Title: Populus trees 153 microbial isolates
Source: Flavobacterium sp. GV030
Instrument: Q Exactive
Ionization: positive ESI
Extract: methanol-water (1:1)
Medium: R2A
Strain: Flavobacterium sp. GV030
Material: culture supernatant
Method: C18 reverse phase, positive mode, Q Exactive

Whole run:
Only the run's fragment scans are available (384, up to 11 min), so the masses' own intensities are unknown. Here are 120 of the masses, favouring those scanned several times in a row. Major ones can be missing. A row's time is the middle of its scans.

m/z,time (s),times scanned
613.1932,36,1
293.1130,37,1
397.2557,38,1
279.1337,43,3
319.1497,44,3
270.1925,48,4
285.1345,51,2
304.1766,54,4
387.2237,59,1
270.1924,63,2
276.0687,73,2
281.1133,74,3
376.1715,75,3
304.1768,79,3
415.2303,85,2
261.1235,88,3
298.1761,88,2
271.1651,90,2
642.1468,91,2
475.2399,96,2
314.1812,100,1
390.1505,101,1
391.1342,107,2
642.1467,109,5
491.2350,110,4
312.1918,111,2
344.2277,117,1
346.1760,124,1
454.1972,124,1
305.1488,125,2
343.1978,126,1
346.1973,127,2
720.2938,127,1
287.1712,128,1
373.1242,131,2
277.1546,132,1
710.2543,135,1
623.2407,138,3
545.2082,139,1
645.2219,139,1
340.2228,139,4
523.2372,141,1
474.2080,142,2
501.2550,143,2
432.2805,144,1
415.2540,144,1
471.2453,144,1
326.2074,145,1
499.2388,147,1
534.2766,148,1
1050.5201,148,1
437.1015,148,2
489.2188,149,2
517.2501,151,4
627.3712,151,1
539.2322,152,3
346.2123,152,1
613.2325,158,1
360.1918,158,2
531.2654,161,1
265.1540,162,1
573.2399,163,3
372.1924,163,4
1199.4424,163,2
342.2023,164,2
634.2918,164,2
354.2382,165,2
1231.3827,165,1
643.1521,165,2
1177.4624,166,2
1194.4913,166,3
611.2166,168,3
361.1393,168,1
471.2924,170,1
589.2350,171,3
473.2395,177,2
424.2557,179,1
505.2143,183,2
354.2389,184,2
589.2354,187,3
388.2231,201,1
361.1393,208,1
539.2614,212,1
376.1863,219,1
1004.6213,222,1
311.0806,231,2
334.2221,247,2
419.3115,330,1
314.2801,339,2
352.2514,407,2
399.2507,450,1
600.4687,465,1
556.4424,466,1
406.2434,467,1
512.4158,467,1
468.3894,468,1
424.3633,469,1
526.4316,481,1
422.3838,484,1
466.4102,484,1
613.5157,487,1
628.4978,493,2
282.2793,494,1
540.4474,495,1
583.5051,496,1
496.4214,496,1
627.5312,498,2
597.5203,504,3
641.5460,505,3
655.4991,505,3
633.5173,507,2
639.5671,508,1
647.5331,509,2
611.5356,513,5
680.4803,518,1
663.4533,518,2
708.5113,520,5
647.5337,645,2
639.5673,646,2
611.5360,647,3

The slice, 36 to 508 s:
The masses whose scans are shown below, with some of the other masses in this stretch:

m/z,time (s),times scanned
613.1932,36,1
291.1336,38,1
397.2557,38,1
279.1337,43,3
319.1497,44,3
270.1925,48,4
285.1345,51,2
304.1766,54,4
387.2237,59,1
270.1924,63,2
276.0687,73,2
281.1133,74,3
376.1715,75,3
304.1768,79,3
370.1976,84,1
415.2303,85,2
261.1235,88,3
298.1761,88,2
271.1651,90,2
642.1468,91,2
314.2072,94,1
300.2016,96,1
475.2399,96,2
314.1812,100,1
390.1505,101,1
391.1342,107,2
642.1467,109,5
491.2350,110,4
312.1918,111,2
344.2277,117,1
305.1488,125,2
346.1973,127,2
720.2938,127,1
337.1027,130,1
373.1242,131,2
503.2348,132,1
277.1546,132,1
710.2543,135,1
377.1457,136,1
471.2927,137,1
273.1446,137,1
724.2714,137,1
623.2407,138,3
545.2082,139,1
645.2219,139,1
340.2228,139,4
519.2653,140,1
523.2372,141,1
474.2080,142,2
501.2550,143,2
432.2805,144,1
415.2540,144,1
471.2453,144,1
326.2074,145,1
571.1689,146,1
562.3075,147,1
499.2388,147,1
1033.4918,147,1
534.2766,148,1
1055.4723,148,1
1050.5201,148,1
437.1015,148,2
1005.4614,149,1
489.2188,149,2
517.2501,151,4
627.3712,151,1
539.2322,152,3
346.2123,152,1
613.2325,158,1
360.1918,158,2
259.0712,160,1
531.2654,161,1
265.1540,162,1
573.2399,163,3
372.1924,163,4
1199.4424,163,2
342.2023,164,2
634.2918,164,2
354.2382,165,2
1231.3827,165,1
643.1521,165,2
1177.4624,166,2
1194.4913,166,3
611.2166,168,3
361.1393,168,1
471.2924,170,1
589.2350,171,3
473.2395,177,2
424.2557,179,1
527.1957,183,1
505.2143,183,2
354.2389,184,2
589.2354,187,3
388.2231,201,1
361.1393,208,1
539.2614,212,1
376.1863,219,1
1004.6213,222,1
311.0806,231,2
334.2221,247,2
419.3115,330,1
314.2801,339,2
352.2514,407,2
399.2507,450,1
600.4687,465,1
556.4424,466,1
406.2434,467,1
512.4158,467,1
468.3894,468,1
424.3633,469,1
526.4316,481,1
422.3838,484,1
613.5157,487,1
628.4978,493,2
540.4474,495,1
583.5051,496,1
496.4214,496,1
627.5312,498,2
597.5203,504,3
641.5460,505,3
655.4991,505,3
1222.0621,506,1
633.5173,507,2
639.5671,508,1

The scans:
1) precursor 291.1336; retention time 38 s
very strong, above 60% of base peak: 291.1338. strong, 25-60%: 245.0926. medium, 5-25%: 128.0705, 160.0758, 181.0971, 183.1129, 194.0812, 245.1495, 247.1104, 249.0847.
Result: Ion C15H19N2O4+, likely [M+H]+ of C15H18N2O4; structure open.
Peaks:
  128.0705 = C6H10NO2+
  160.0758 = C10H10NO+
  181.0971 = C9H13N2O2+
  183.1129 = C9H15N2O2+
  194.0812 = C10H12NO3+ loss of C5H7NO
  245.0926 = C13H13N2O3+ loss of C2H6O
  291.1338 = precursor
Ranked candidates for C15H18N2O4 [M+H]+:
  2-(butanoylamino)-3-(5-hydroxy-1H-indol-3-yl)propanoic acid, CCCC(=O)NC(Cc1c[nH]c2ccc(O)cc12)C(=O)O, p=0.43
  not listed, p=0.57

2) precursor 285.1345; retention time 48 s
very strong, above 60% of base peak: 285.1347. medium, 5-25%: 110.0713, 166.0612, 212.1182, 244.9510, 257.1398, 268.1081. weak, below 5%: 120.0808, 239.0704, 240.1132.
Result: [M+H]+ of C15H16N4O2; a weak lead is CYCLO(-HIS-PHE), O=C1NC(Cc2cnc[nH]2)C(=O)NC1Cc1ccccc1 or something close to it. Class: Carboxylic acids and derivatives.
Peaks:
  110.0713 = C5H8N3+
  120.0808 = C8H10N+
  166.0612 = C7H8N3O2+
  212.1182 = C13H14N3+ loss of C2H3NO2
  240.1132 = C14H14N3O+ loss of CH3NO
  257.1398 = C14H17N4O+ loss of CO
  268.1081 = C15H14N3O2+ loss of NH3
  285.1347 = precursor

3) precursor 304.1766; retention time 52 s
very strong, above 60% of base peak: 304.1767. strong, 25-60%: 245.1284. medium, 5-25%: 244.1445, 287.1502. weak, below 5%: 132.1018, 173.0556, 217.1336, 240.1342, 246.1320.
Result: [M+H]+ of C15H21N5O2; a weak lead is N=C(N)NCCCC1NC(=O)C(Cc2ccccc2)NC1=O or something close to it. Class: Carboxylic acids and derivatives.
Peaks:
  132.1018 = C6H14NO2+
  217.1336 = C13H17N2O+ loss of C2H5N3O
  244.1445 = C14H18N3O+ loss of CH4N2O
  245.1284 = C14H17N2O2+ loss of CH5N3
  287.1502 = C15H19N4O2+ loss of NH3
  304.1767 = precursor

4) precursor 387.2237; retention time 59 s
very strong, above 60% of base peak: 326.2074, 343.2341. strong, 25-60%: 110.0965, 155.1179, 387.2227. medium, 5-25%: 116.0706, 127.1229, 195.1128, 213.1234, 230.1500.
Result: Ion C17H31N4O6+, likely [M+H]+ of C17H30N4O6; structure open. This scan alone may not settle the call.
Peaks:
  110.0965 = C7H12N+
  116.0706 = C5H10NO2+
  127.1229 = C7H15N2+
  155.1179 = C8H15N2O+
  195.1128 = C10H15N2O2+
  213.1234 = C10H17N2O3+
  230.1500 = C10H20N3O3+
  326.2074 = C16H28N3O4+ loss of CH3NO2
  343.2341 = C16H31N4O4+ loss of CO2
  387.2227 = precursor

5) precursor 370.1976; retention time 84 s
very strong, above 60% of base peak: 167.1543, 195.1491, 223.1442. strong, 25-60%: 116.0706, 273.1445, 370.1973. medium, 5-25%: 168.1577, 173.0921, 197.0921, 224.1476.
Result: Tentative composition C17H28N3O6+.
Peaks:
  116.0706 = C5H10NO2+
  167.1543 = C10H19N2+
  173.0921 = C7H13N2O3+
  195.1491 = C11H19N2O+
  197.0921 = C9H13N2O3+
  223.1442 = C12H19N2O2+
  273.1445 = C12H21N2O5+ loss of C5H7NO
  370.1973 = precursor

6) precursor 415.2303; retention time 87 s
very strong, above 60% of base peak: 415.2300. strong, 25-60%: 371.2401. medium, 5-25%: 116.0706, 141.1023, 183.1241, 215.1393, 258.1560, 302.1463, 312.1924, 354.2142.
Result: Losses from the precursor: CO2 to 371.2401. Ranked ion formulas (unconfirmed): C17H31N6O6+, score 0.78. The first would be C17H30N6O6 as [M+H]+. Assuming C17H31N6O6+: fragment formulas: 371.2401 C16H31N6O4+, 354.2142 C16H28N5O4+, 312.1924 C15H26N3O4+, 302.1463 C11H20N5O5+, 258.1560 C10H20N5O3+, 215.1393 C10H19N2O3+, 183.1241 C8H15N4O+, 141.1023 C7H13N2O+, 116.0706 C5H10NO2+.

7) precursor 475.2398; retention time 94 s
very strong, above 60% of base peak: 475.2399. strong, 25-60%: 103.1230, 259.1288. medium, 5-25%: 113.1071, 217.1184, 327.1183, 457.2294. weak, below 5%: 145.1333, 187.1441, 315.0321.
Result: Tentative composition C20H35N4O9+.
Peaks:
  103.1230 = C5H15N2+
  113.1071 = C6H13N2+
  145.1333 = C7H17N2O+
  187.1441 = C9H19N2O2+
  217.1184 = C9H17N2O4+
  259.1288 = C11H19N2O5+
  327.1183 = C14H19N2O7+
  457.2294 = C20H33N4O8+ loss of H2O
  475.2399 = precursor

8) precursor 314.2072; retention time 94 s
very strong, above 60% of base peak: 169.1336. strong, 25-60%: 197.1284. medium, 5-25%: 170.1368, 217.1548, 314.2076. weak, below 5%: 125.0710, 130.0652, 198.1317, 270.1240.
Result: Likely Pro-Val-Val, CC(C)C(NC(=O)C(NC(=O)C1CCCN1)C(C)C)C(=O)O or a close isomer (C15H27N3O4, [M+H]+). Class: Polypeptides.
Peaks:
  169.1336 = C9H17N2O+
  197.1284 = C10H17N2O2+
  217.1548 = C10H21N2O3+ loss of C5H7NO
  314.2076 = precursor

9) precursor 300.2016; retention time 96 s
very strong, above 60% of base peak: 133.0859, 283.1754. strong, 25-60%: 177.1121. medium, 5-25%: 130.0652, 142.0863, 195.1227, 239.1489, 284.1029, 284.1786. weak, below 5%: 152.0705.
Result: Likely Hexaethylene glycol, OCCOCCOCCOCCOCCOCCO or a close isomer (C12H26O7, [M+NH4]+).
Peaks:
  133.0859 = C6H13O3+
  152.0705 = C8H10NO2+
  195.1227 = C8H19O5+
  239.1489 = C10H23O6+ loss of C2H7NO
  283.1754 = C12H27O7+ loss of NH3
Ranked candidates for C12H26O7 [M+NH4]+:
  Hexaethylene glycol, OCCOCCOCCOCCOCCOCCO, p=0.47
  not listed, p=0.53

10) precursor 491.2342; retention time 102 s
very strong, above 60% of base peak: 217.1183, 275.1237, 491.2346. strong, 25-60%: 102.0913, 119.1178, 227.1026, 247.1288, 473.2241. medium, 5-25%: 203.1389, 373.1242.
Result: Ion C20H35N4O10+, likely [M+H]+ of C20H34N4O10; structure open.
Peaks:
  102.0913 = C5H12NO+
  119.1178 = C5H15N2O+
  203.1389 = C9H19N2O3+
  217.1183 = C9H17N2O4+
  227.1026 = C10H15N2O4+
  247.1288 = C10H19N2O5+
  275.1237 = C11H19N2O6+
  373.1242 = C15H21N2O9+
  473.2241 = C20H33N4O9+ loss of H2O
  491.2346 = precursor

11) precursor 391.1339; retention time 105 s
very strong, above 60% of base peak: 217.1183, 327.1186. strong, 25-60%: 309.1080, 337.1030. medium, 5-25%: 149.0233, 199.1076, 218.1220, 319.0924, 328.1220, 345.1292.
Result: Ion C15H23N2O10+, likely [M+H]+ of C15H22N2O10; structure open. Class: Carboxylic acids and derivatives.
Peaks:
  149.0233 = C8H5O3+
  199.1076 = C9H15N2O3+
  217.1183 = C9H17N2O4+
  309.1080 = C14H17N2O6+
  319.0924 = C15H15N2O6+
  327.1186 = C14H19N2O7+ loss of CH2O2 + H2O
  337.1030 = C15H17N2O7+ loss of 3 H2O
  345.1292 = C14H21N2O8+ loss of CH2O2

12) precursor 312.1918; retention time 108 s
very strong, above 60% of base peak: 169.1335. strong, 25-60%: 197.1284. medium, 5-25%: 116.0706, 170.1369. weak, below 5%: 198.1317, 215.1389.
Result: [M+H]+ of C15H25N3O4; a weak lead is Pro-Val-Pro, CC(C)C(NC(=O)C1CCCN1)C(=O)N1CCCC1C(=O)O or something close to it. Class: Carboxylic acids and derivatives.
Peaks:
  116.0706 = C5H10NO2+
  169.1335 = C9H17N2O+
  197.1284 = C10H17N2O2+
Ranked candidates for C15H25N3O4 [M+H]+:
  Pro-Val-Pro, CC(C)C(NC(=O)C1CCCN1)C(=O)N1CCCC1C(=O)O, p=0.30
  Val-pro-pro, CC(C)C(N)C(=O)N1CCCC1C(=O)N1CCCC1C(=O)O, p=0.11
  not listed, p=0.59

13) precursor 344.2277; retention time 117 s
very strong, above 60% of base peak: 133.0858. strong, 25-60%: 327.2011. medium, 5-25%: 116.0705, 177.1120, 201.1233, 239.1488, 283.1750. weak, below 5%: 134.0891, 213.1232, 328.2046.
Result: [M+NH4]+ of C14H30O8, probably heptaethylene glycol, OCCOCCOCCOCCOCCOCCOCCO. Class: Organooxygen compounds.
Peaks:
  133.0858 = C6H13O3+ from *CCOCCOCCO
  177.1120 = C8H17O4+ from *CCOCCOCCOCCO
  239.1488 = C10H23O6+ from *OCCOCCOCCOCCOCCO
  283.1750 = C12H27O7+ from *OCCOCCOCCOCCOCCOCCO
  327.2011 = C14H31O8+ loss of NH3
Ranked candidates for C14H30O8 [M+NH4]+:
  heptaethylene glycol, OCCOCCOCCOCCOCCOCCOCCO, p=0.80
  not listed, p=0.20

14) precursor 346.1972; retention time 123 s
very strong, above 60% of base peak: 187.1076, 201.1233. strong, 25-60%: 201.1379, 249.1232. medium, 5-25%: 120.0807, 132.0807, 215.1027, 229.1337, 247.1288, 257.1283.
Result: Ion C15H28N3O6+, likely [M+H]+ of C15H27N3O6; structure open.
Peaks:
  120.0807 = C8H10N+
  132.0807 = C9H10N+
  187.1076 = C8H15N2O3+
  201.1233 = C9H17N2O3+
  201.1379 = C13H17N2+
  215.1027 = C9H15N2O4+
  229.1337 = C14H17N2O+
  247.1288 = C10H19N2O5+ loss of C5H9NO
  249.1232 = C13H17N2O3+
  257.1283 = C15H17N2O2+
Ranked candidates for C15H27N3O6 [M+H]+:
  Asp-Ile-Val, CCC(C)C(NC(=O)C(N)CC(=O)O)C(=O)NC(C(=O)O)C(C)C, p=0.04
  Asp-Leu-Val, CC(C)CC(NC(=O)C(N)CC(=O)O)C(=O)NC(C(=O)O)C(C)C, p=0.03
  Leu-Asp-Val, CC(C)CC(N)C(=O)NC(CC(=O)O)C(=O)NC(C(=O)O)C(C)C, p=0.03
  not listed, p=0.90

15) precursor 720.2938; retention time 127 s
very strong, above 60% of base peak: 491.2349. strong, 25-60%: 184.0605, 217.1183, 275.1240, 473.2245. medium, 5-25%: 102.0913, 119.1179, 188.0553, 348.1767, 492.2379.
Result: Small ions: 119.1179 C5H15N2O+, 102.0913 C5H12NO+. Ranked ion formulas (unconfirmed): C29H46N5O16+, score 0.10.

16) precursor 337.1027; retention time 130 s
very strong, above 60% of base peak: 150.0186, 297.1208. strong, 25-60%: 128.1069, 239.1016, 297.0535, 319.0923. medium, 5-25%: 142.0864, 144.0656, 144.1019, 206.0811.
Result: Tentative composition C15H17N2O7+.
Peaks:
  142.0864 = C7H12NO2+
  144.0656 = C6H10NO3+
  150.0186 = C7H4NO3+
  206.0811 = C11H12NO3+
  319.0923 = C15H15N2O6+ loss of H2O

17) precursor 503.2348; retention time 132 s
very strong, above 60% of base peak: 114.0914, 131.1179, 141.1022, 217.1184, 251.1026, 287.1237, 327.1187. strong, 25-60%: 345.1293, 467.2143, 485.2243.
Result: Ion C21H35N4O10+, likely [M+H]+ of C21H34N4O10; structure open.
Peaks:
  114.0914 = C6H12NO+
  131.1179 = C6H15N2O+
  141.1022 = C7H13N2O+
  217.1184 = C9H17N2O4+
  251.1026 = C12H15N2O4+
  287.1237 = C12H19N2O6+
  327.1187 = C14H19N2O7+
  345.1293 = C14H21N2O8+
  467.2143 = C21H31N4O8+ loss of 2 H2O
  485.2243 = C21H33N4O9+ loss of H2O

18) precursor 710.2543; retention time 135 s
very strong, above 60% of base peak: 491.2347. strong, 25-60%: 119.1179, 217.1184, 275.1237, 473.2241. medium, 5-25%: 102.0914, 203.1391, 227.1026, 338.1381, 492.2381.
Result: Small ions: 119.1179 C5H15N2O+, 102.0914 C5H12NO+.

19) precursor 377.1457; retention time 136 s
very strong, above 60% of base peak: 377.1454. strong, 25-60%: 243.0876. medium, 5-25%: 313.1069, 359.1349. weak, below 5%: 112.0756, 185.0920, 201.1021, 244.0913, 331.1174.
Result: [M+H]+ of C17H20N4O6, probably Riboflavin, Cc1cc2nc3c(=O)[nH]c(=O)nc-3n(CC(O)C(O)C(O)CO)c2cc1C. Class: Pteridines and derivatives.
Peaks:
  185.0920 = C8H13N2O3+
  243.0876 = C12H11N4O2+ from *n1c2nc(=O)[nH]c(=O)c-2nc2cc(C)c(C)cc21
  313.1069 = C16H15N3O4+•
  359.1349 = C17H19N4O5+ loss of H2O
  377.1454 = precursor
Ranked candidates for C17H20N4O6 [M+H]+:
  Riboflavin, Cc1cc2nc3c(=O)[nH]c(=O)nc-3n(CC(O)C(O)C(O)CO)c2cc1C, p=0.88
  not listed, p=0.12

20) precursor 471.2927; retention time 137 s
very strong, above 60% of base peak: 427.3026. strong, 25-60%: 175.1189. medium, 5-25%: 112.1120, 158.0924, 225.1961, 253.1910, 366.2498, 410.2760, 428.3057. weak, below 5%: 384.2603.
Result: Losses from the precursor: CO2 to 427.3026. Small ions: 158.0924 C6H12N3O2+, 112.1120 C7H14N+. Ranked ion formulas (unconfirmed): C21H39N6O6+, score 0.25.

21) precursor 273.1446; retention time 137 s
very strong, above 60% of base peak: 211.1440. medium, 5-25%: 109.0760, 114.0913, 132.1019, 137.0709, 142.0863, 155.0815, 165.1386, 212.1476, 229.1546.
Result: Ion C12H21N2O5+, likely [M+H]+ of C12H20N2O5; structure open. Class: Carboxylic acids and derivatives.
Peaks:
  109.0760 = C6H9N2+
  114.0913 = C6H12NO+
  132.1019 = C6H14NO2+
  137.0709 = C7H9N2O+
  142.0863 = C7H12NO2+
  155.0815 = C7H11N2O2+
  165.1386 = C10H17N2+
  211.1440 = C11H19N2O2+ loss of CH2O3
  229.1546 = C11H21N2O3+ loss of CO2

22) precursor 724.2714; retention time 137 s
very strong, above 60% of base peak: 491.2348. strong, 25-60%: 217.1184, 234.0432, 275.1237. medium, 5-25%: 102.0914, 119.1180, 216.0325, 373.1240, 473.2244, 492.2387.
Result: Small ions: 119.1180 C5H15N2O+, 102.0914 C5H12NO+. Ranked ion formulas (unconfirmed): C36H42N3O13+, score 0.11.

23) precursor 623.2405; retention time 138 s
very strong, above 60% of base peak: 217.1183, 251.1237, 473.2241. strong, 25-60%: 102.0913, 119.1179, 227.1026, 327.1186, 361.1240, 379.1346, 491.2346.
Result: Small ions: 119.1179 C5H15N2O+, 102.0913 C5H12NO+. Ranked ion formulas (unconfirmed): C36H35N2O8+, score 0.48; C24H39N4O15+, score 0.48.

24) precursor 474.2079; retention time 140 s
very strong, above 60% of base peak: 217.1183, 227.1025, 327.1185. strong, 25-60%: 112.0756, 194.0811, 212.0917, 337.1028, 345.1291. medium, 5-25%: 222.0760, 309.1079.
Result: Tentative composition C20H32N3O10+.
Peaks:
  112.0756 = C6H10NO+
  194.0811 = C10H12NO3+
  212.0917 = C10H14NO4+
  217.1183 = C9H17N2O4+
  222.0760 = C11H12NO4+
  227.1025 = C10H15N2O4+
  309.1079 = C14H17N2O6+
  327.1185 = C14H19N2O7+
  345.1291 = C14H21N2O8+

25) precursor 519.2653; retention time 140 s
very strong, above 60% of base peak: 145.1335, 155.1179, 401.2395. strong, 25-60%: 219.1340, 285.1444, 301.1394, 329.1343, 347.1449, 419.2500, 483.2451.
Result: Ion C22H39N4O10+, likely [M+H]+ of C22H38N4O10; structure open. Class: Fatty Acyls.
Peaks:
  145.1335 = C7H17N2O+
  155.1179 = C8H15N2O+
  219.1340 = C9H19N2O4+
  285.1444 = C13H21N2O5+
  301.1394 = C13H21N2O6+
  329.1343 = C14H21N2O7+
  347.1449 = C14H23N2O8+
  419.2500 = C18H35N4O7+
  483.2451 = C22H35N4O8+ loss of 2 H2O

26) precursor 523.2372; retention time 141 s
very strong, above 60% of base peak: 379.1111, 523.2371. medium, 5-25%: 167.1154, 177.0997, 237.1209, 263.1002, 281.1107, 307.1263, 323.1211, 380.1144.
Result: Ion C22H36N4NaO9+, likely [M+Na]+ of C22H36N4O9; structure open. Class: Carboxylic acids and derivatives. Another ion of the same compound would help confirm this.
Peaks:
  167.1154 = C7H16N2NaO+
  177.0997 = C8H14N2NaO+
  237.1209 = C10H18N2NaO3+
  263.1002 = C11H16N2NaO4+
  281.1107 = C11H18N2NaO5+
  379.1111 = C15H20N2NaO8+
  523.2371 = precursor

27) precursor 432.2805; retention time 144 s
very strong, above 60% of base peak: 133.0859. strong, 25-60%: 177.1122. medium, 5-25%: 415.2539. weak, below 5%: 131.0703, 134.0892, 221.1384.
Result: C18H38O10, seen as [M+NH4]+; assigned to Nonaethylene glycol, OCCOCCOCCOCCOCCOCCOCCOCCOCCO. Class: Organooxygen compounds.
Peaks:
  133.0859 = C6H13O3+ from *CCOCCOCCO
  177.1122 = C8H17O4+ from *CCOCCOCCOCCO
  221.1384 = C10H21O5+ from *CCOCCOCCOCCOCCO
  415.2539 = C18H39O10+ loss of NH3
Ranked candidates for C18H38O10 [M+NH4]+:
  Nonaethylene glycol, OCCOCCOCCOCCOCCOCCOCCOCCOCCO, p=0.92
  not listed, p=0.08

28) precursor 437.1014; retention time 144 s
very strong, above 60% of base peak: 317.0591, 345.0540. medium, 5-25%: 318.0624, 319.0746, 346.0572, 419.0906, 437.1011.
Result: Ranked ion formulas (unconfirmed): C19H21N2O8S+, score 0.87. The first would be C19H20N2O8S as [M+H]+. Assuming C19H21N2O8S+: assigned product ions: 419.0906 C19H19N2O7S+, 345.0540 C16H13N2O5S+, 319.0746 C15H15N2O4S+, 317.0591 C15H13N2O4S+.

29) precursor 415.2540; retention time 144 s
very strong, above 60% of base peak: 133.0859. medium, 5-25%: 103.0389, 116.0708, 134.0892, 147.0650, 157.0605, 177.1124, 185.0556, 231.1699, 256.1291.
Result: Elutes with scan 27, and the two masses fit one molecule, C18H38O10, as [M+NH4]+ there and [M+H]+ here. Tentatively Nonaethylene glycol, OCCOCCOCCOCCOCCOCCOCCOCCOCCO (C18H38O10, [M+H]+).
Peaks:
  103.0389 = C4H7O3+
  133.0859 = C6H13O3+
  147.0650 = C6H11O4+
  177.1124 = C8H17O4+
Ranked candidates for C18H38O10 [M+H]+:
  Nonaethylene glycol, OCCOCCOCCOCCOCCOCCOCCOCCOCCO, p=0.53
  not listed, p=0.47

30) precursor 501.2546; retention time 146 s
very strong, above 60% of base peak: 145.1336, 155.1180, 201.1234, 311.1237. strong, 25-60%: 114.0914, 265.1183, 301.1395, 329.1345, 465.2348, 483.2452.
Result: Elutes with scan 25, and the two masses fit one molecule, C22H38N4O10, as [M+H]+ there and [M+H-H2O]+ here. So this ion is probably C22H37N4O9+.
Peaks:
  114.0914 = C6H12NO+
  145.1336 = C7H17N2O+
  155.1180 = C8H15N2O+
  201.1234 = C9H17N2O3+
  265.1183 = C13H17N2O4+
  301.1395 = C13H21N2O6+
  311.1237 = C14H19N2O6+
  329.1345 = C14H21N2O7+
  465.2348 = C22H33N4O7+ loss of 2 H2O
  483.2452 = C22H35N4O8+ loss of H2O

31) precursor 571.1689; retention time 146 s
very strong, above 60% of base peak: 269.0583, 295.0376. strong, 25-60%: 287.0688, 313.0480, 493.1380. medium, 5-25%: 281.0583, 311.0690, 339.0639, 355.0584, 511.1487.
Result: Losses from the precursor: C2H4O2 to 511.1487. Ranked ion formulas (unconfirmed): C29H28N2NaO9+, score 0.10.

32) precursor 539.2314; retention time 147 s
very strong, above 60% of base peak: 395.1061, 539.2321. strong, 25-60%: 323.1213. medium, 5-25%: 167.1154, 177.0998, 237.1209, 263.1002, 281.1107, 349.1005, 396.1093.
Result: Ion C22H36N4NaO10+, likely [M+Na]+ of C22H36N4O10; structure open.
Peaks:
  167.1154 = C7H16N2NaO+
  177.0998 = C8H14N2NaO+
  237.1209 = C10H18N2NaO3+
  263.1002 = C11H16N2NaO4+
  281.1107 = C11H18N2NaO5+
  395.1061 = C15H20N2NaO9+
  539.2321 = precursor
Ranked candidates for C22H36N4O10 [M+Na]+:
  CC(=O)NCCCCCNC(=O)C(O)(CC(=O)O)CC(=O)NCCCCCN(O)C(=O)C=CC(=O)O (in silico), p=0.12
  not listed, p=0.88

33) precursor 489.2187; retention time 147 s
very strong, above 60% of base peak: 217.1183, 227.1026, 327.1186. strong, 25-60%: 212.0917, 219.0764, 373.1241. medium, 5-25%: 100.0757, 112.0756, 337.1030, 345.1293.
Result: Small ions: 112.0756 C6H10NO+, 100.0757 C5H10NO+. Ranked ion formulas (unconfirmed): C20H33N4O10+, score 0.31.

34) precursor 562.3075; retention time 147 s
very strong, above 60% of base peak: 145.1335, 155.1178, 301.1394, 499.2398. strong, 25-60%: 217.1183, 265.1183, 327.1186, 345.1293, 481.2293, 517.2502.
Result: Tentative composition C24H44N5O10+. Another ion of the same compound would help confirm this.
Peaks:
  145.1335 = C7H17N2O+
  155.1178 = C8H15N2O+
  217.1183 = C9H17N2O4+
  265.1183 = C13H17N2O4+
  301.1394 = C13H21N2O6+
  327.1186 = C14H19N2O7+
  345.1293 = C14H21N2O8+
  481.2293 = C22H33N4O8+
  499.2398 = C22H35N4O9+
  517.2502 = C22H37N4O10+ loss of C2H7N

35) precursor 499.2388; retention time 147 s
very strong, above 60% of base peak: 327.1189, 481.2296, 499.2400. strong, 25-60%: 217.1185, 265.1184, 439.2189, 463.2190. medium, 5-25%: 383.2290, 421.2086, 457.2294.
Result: Tentative composition C22H35N4O9+.
Peaks:
  217.1185 = C9H17N2O4+
  265.1184 = C13H17N2O4+
  327.1189 = C14H19N2O7+
  421.2086 = C20H29N4O6+ loss of C2H6O3
  439.2189 = C20H31N4O7+ loss of C2H4O2
  457.2294 = C20H33N4O8+ loss of C2H2O
  463.2190 = C22H31N4O7+ loss of 2 H2O
  481.2296 = C22H33N4O8+ loss of H2O
  499.2400 = precursor

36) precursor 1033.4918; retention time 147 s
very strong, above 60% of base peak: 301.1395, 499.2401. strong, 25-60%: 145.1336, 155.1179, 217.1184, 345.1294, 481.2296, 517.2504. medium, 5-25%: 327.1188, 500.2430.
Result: Elutes with scan 32, and the two masses fit one molecule, C22H36N4O10, as [M+Na]+ there and [2M+H]+ here. So this ion is probably C44H73N8O20+.
Peaks:
  145.1336 = C7H17N2O+
  155.1179 = C8H15N2O+
  217.1184 = C9H17N2O4+
  301.1395 = C13H21N2O6+
  327.1188 = C14H19N2O7+
  345.1294 = C14H21N2O8+

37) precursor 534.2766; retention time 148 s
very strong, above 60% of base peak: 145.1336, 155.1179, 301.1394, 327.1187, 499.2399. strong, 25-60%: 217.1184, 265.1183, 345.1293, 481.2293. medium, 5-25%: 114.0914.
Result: Appears at about the same time as scan 32, and the two masses fit one molecule, C22H36N4O10, as [M+Na]+ there and [M+NH4]+ here. The ion is then C22H40N5O10+.
Peaks:
  114.0914 = C6H12NO+
  145.1336 = C7H17N2O+
  155.1179 = C8H15N2O+
  217.1184 = C9H17N2O4+
  265.1183 = C13H17N2O4+
  301.1394 = C13H21N2O6+
  327.1187 = C14H19N2O7+
  345.1293 = C14H21N2O8+
  481.2293 = C22H33N4O8+ loss of 2 H2O + NH3
  499.2399 = C22H35N4O9+ loss of H2O + NH3

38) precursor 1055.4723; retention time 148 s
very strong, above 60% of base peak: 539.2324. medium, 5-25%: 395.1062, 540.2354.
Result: Elutes with scan 32, and the two masses fit one molecule, C22H36N4O10, as [M+Na]+ there and [2M+Na]+ here. So this ion is probably C44H72N8NaO20+.

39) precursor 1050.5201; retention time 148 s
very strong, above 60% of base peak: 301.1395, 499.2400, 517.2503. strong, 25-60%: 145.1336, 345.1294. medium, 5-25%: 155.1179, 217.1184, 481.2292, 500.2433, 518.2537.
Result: Ion C44H76N9O20+, likely [2M+NH4]+ of C22H36N4O10; structure open. Another ion of the same compound would help confirm this.
Peaks:
  145.1336 = C7H17N2O+
  155.1179 = C8H15N2O+
  217.1184 = C9H17N2O4+
  301.1395 = C13H21N2O6+
  345.1294 = C14H21N2O8+

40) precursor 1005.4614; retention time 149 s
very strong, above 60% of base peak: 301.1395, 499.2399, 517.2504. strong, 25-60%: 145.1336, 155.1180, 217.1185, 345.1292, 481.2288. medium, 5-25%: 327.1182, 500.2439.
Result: Small ions: 155.1180 C8H15N2O+, 145.1336 C7H17N2O+.

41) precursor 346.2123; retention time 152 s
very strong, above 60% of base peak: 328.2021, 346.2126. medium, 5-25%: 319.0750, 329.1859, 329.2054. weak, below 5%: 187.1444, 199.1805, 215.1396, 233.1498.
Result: Tentative composition C19H28N3O3+.
Peaks:
  328.2021 = C19H26N3O2+ loss of H2O
  329.1859 = C19H25N2O3+ loss of NH3
  346.2126 = precursor

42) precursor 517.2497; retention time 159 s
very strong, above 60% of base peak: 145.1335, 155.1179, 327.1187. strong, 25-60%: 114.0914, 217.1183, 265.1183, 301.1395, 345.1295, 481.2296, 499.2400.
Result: This mass peaks at the same time as that of scan 32, and together they fit one molecule, C22H36N4O10, as [M+Na]+ there and [M+H]+ here. So this ion is probably C22H37N4O10+.
Peaks:
  114.0914 = C6H12NO+
  145.1335 = C7H17N2O+
  155.1179 = C8H15N2O+
  217.1183 = C9H17N2O4+
  265.1183 = C13H17N2O4+
  301.1395 = C13H21N2O6+
  327.1187 = C14H19N2O7+
  345.1295 = C14H21N2O8+
  481.2296 = C22H33N4O8+ loss of 2 H2O
  499.2400 = C22H35N4O9+ loss of H2O
Ranked candidates for C22H36N4O10 [M+H]+:
  CC(=O)NCCCCCNC(=O)C(O)(CC(=O)O)CC(=O)NCCCCCN(O)C(=O)C=CC(=O)O (in silico), p=0.14
  not listed, p=0.86

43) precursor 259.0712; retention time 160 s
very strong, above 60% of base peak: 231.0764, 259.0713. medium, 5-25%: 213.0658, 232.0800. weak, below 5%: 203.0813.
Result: Ion C13H11N2O4+, likely [M+H]+ of C13H10N2O4; structure open.
Peaks:
  213.0658 = C12H9N2O2+ loss of CH2O2
  231.0764 = C12H11N2O3+ loss of CO
  259.0713 = precursor

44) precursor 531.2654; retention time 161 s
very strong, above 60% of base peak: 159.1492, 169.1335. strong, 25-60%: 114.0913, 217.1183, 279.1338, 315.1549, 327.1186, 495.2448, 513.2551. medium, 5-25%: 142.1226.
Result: Ion C23H39N4O10+, likely [M+H]+ of C23H38N4O10; structure open.
Peaks:
  114.0913 = C6H12NO+
  142.1226 = C8H16NO+
  159.1492 = C8H19N2O+
  169.1335 = C9H17N2O+
  217.1183 = C9H17N2O4+
  279.1338 = C14H19N2O4+
  315.1549 = C14H23N2O6+
  327.1186 = C14H19N2O7+
  495.2448 = C23H35N4O8+ loss of 2 H2O
  513.2551 = C23H37N4O9+ loss of H2O

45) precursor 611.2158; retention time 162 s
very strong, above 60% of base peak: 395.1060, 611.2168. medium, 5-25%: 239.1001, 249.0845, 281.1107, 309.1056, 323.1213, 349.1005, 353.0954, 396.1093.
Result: Ion C24H36N4NaO13+, likely [M+Na]+ of C24H36N4O13; structure open.
Peaks:
  239.1001 = C9H16N2NaO4+
  249.0845 = C10H14N2NaO4+
  281.1107 = C11H18N2NaO5+
  611.2168 = precursor

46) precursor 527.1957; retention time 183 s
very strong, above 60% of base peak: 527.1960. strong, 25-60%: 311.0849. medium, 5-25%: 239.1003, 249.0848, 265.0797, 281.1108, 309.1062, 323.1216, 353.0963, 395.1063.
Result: Tentative composition C26H31N4O6S+.
Peaks:
  265.0797 = C16H13N2S+
  281.1108 = C17H17N2S+
  309.1062 = C18H17N2OS+
  311.0849 = C17H15N2O2S+
  323.1216 = C19H19N2OS+
  353.0963 = C19H17N2O3S+
  395.1063 = C21H19N2O4S+
  527.1960 = precursor

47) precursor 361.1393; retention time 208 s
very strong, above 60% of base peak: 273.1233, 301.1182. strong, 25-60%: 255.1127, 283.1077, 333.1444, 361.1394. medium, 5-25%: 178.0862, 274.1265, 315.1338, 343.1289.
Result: Ion C18H21N2O6+, likely [M+H]+ of C18H20N2O6; structure open.
Peaks:
  178.0862 = C10H12NO2+
  255.1127 = C15H15N2O2+
  273.1233 = C15H17N2O3+ loss of C3H4O3
  283.1077 = C16H15N2O3+ loss of C2H6O3
  301.1182 = C16H17N2O4+ loss of C2H4O2
  315.1338 = C17H19N2O4+ loss of CH2O2
  333.1444 = C17H21N2O5+ loss of CO
  343.1289 = C18H19N2O5+ loss of H2O
  361.1394 = precursor
Ranked candidates for C18H20N2O6 [M+H]+:
  CC1=C(CCC(=O)O)C(=Cc2[nH]c(C=O)c(C)c2CCC(=O)O)NC1=O (in silico), p=0.09
  Cc1c(-c2[nH]c(C=O)c(CCC(=O)O)c2C)[nH]c(C=O)c1CCC(=O)O (in silico), p=0.03
  Cc1c(C=O)[nH]c(-c2[nH]c(C=O)c(C)c2CCC(=O)O)c1CCC(=O)O (in silico), p=0.03
  not listed, p=0.85

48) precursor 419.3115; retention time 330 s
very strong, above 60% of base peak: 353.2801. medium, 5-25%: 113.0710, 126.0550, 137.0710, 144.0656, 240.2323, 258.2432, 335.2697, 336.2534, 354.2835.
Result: Ion C21H43N2O6+, likely [M+H]+ of C21H42N2O6; structure open.
Peaks:
  113.0710 = C5H9N2O+
  126.0550 = C6H8NO2+
  137.0710 = C7H9N2O+
  144.0656 = C6H10NO3+
  240.2323 = C15H30NO+
  258.2432 = C15H32NO2+
  335.2697 = C20H35N2O2+
  336.2534 = C20H34NO3+
  353.2801 = C20H37N2O3+

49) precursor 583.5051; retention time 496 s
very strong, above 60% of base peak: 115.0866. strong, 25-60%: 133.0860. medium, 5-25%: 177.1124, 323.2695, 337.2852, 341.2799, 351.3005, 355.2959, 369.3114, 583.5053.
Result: [M+H]+ of C34H66N2O5; a weak lead is 5-amino-2-(7-heptadecanoyloxydodecanoylamino)pentanoic acid, CCCCCCCCCCCCCCCCC(=O)OC(CCCCC)CCCCCC(=O)NC(CCCN)C(=O)O or something close to it. Class: Carboxylic acids and derivatives.
Peaks:
  115.0866 = C5H11N2O+
  323.2695 = C19H35N2O2+
  337.2852 = C20H37N2O2+
  341.2799 = C19H37N2O3+
  351.3005 = C21H39N2O2+
  355.2959 = C20H39N2O3+
  369.3114 = C21H41N2O3+
  583.5053 = precursor

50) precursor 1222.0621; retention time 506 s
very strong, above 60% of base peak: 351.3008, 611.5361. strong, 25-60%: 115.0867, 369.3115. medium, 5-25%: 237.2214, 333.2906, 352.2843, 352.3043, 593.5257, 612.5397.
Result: The ion is C72H141N4O10+. Class: Carboxylic acids and derivatives. Another ion of the same compound would help confirm this.
Peaks:
  115.0867 = C5H11N2O+
  237.2214 = C16H29O+
  333.2906 = C21H37N2O+
  351.3008 = C21H39N2O2+
  352.2843 = C21H38NO3+
  369.3115 = C21H41N2O3+

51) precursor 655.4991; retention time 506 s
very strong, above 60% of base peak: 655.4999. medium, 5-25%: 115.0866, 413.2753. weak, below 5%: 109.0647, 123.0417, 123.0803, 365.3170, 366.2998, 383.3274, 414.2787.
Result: Small ions: 123.0803 C8H11O+, 115.0866 C5H11N2O+, 109.0647 C7H9O+.

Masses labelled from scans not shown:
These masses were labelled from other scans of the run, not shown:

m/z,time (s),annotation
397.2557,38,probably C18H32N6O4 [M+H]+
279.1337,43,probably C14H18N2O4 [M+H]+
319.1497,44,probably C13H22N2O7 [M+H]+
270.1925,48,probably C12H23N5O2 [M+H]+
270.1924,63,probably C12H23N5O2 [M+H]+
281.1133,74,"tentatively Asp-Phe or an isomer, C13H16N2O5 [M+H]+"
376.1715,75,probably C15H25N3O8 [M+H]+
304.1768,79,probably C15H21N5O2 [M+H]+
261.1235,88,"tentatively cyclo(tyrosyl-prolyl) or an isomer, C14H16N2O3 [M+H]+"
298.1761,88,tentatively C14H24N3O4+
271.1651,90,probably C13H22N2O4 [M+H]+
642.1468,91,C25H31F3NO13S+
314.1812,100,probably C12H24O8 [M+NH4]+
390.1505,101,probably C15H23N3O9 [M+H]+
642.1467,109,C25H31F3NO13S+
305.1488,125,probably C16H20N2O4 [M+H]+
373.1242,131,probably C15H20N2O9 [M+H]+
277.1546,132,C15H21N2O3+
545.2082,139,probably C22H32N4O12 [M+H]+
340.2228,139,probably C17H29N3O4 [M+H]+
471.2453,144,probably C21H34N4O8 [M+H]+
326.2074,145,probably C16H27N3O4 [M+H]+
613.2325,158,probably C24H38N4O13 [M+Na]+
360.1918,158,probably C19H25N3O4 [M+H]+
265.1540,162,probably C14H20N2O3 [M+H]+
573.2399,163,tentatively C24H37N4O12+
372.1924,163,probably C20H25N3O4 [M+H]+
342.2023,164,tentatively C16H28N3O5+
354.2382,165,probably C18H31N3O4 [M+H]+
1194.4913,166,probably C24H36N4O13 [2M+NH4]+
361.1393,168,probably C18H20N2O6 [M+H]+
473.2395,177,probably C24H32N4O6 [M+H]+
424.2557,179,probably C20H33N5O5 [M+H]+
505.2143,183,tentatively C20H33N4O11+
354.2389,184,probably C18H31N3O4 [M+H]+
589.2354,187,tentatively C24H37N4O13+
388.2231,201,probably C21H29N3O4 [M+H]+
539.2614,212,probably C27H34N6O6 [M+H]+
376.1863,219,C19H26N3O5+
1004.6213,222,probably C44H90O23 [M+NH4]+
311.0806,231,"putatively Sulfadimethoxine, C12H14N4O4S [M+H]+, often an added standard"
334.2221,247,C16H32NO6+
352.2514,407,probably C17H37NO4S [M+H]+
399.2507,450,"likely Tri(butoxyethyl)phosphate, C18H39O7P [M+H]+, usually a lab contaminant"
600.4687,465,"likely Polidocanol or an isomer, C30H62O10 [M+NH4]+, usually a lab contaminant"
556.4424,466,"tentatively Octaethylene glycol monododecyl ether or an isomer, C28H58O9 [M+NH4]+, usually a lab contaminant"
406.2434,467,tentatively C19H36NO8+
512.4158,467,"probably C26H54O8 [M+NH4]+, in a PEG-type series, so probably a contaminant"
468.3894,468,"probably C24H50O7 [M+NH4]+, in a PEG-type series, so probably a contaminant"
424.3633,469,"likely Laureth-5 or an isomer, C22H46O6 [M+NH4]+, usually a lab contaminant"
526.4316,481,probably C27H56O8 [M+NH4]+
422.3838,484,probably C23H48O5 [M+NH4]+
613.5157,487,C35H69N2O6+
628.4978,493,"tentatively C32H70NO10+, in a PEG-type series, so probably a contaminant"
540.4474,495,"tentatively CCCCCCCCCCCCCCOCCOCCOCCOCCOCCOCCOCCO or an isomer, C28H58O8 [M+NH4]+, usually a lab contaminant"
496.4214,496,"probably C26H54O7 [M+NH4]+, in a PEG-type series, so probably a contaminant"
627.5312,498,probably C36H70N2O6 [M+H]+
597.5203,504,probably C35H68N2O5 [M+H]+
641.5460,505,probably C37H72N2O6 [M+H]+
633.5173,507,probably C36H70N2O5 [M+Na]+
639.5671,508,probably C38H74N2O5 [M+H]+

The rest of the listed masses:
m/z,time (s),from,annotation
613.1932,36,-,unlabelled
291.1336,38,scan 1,probably C15H18N2O4 [M+H]+
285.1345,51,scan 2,"tentatively CYCLO(-HIS-PHE) or an isomer, C15H16N4O2 [M+H]+"
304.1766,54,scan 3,"tentatively N=C(N)NCCCC1NC(=O)C(Cc2ccccc2)NC1=O or an isomer, C15H21N5O2 [M+H]+"
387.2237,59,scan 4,probably C17H30N4O6 [M+H]+
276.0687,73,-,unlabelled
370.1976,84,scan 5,tentatively C17H28N3O6+
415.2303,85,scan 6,unlabelled
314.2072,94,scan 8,"likely Pro-Val-Val or an isomer, C15H27N3O4 [M+H]+"
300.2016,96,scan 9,"likely Hexaethylene glycol or an isomer, C12H26O7 [M+NH4]+, usually a lab contaminant"
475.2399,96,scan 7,tentatively C20H35N4O9+
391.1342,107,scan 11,probably C15H22N2O10 [M+H]+
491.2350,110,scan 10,probably C20H34N4O10 [M+H]+
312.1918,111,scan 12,"tentatively Pro-Val-Pro or an isomer, C15H25N3O4 [M+H]+"
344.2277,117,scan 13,"likely heptaethylene glycol, C14H30O8 [M+NH4]+, usually a lab contaminant"
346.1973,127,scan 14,probably C15H27N3O6 [M+H]+
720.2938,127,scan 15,unlabelled
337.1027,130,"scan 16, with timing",probably [M+H-2H2O]+ of the molecule that gives 373.1242 (C15H20N2O9)
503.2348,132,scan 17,probably C21H34N4O10 [M+H]+
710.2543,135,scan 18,unlabelled
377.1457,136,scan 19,"likely Riboflavin, C17H20N4O6 [M+H]+"
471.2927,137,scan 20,unlabelled
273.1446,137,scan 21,probably C12H20N2O5 [M+H]+
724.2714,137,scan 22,unlabelled
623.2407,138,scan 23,unlabelled
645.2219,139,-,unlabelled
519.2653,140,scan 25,probably C22H38N4O10 [M+H]+
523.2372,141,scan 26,probably C22H36N4O9 [M+Na]+
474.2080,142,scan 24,tentatively C20H32N3O10+
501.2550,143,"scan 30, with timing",probably [M+H-H2O]+ of the molecule that gives 519.2653 (C22H38N4O10)
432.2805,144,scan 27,"Nonaethylene glycol, C18H38O10 [M+NH4]+, usually a lab contaminant"
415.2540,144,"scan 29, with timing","probably [M+H]+ of the molecule that gives 432.2805 (Nonaethylene glycol), usually a lab contaminant"
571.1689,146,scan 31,unlabelled
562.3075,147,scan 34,tentatively C24H44N5O10+
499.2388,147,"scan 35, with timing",probably [M+H-H2O]+ of the molecule that gives 517.2501 (C22H36N4O10)
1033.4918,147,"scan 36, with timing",probably [2M+H]+ of the molecule that gives 517.2501 (C22H36N4O10)
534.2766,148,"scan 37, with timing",probably [M+NH4]+ of the molecule that gives 517.2501 (C22H36N4O10)
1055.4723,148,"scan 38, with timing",probably [2M+Na]+ of the molecule that gives 517.2501 (C22H36N4O10)
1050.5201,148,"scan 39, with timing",probably [2M+NH4]+ of the molecule that gives 517.2501 (C22H36N4O10)
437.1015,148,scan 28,unlabelled
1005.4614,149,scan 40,unlabelled
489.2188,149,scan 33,unlabelled
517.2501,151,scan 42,probably C22H36N4O10 [M+H]+
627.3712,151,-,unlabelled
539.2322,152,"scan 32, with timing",probably [M+Na]+ of the molecule that gives 517.2501 (C22H36N4O10)
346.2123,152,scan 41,tentatively C19H28N3O3+
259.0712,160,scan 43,probably C13H10N2O4 [M+H]+
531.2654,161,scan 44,probably C23H38N4O10 [M+H]+
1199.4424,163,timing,probably [2M+Na]+ of the molecule that gives 611.2166 (C24H36N4O13)
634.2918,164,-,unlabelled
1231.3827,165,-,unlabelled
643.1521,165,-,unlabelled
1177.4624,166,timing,probably [2M+H]+ of the molecule that gives 611.2166 (C24H36N4O13)
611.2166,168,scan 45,probably C24H36N4O13 [M+Na]+
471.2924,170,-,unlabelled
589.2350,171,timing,probably [M+H]+ of the molecule that gives 611.2166 (C24H36N4O13)
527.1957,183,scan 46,tentatively C26H31N4O6S+
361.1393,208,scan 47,probably C18H20N2O6 [M+H]+
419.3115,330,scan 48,probably C21H42N2O6 [M+H]+
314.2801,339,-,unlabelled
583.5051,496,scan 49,"tentatively 5-amino-2-(7-heptadecanoyloxydodecanoylamino)pentanoic acid or an isomer, C34H66N2O5 [M+H]+"
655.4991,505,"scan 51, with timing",probably [M+2Na-H]+ of the molecule that gives 633.5173 (C36H70N2O5)
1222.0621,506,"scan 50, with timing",probably [2M+H]+ of the molecule that gives 633.5173 (C36H70N2O5)

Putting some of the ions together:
- At 131 s, 2 masses probably come from one molecule, C15H20N2O9: 373.1242 [M+H]+ and 337.1027 [M+H-2H2O]+.
- At 140 s, 2 masses probably come from one molecule, C22H38N4O10: 519.2653 [M+H]+ and 501.2550 [M+H-H2O]+.
- At 144 s, 2 masses probably come from one molecule, Nonaethylene glycol (C18H38O10), usually a lab contaminant: 432.2805 [M+NH4]+ and 415.2540 [M+H]+.
- At 151 s, 7 masses probably come from one molecule, C22H36N4O10: 517.2501 [M+H]+, 539.2322 [M+Na]+, 534.2766 [M+NH4]+, 499.2388 [M+H-H2O]+, 1033.4918 [2M+H]+, 1055.4723 [2M+Na]+ and 1050.5201 [2M+NH4]+.
- At 168 s, 4 masses probably come from one molecule, C24H36N4O13: 611.2166 [M+Na]+, 589.2350 [M+H]+, 1177.4624 [2M+H]+ and 1199.4424 [2M+Na]+.
- At 507 s, 3 masses probably come from one molecule, C36H70N2O5: 633.5173 [M+Na]+, 655.4991 [M+2Na-H]+ and 1222.0621 [2M+H]+.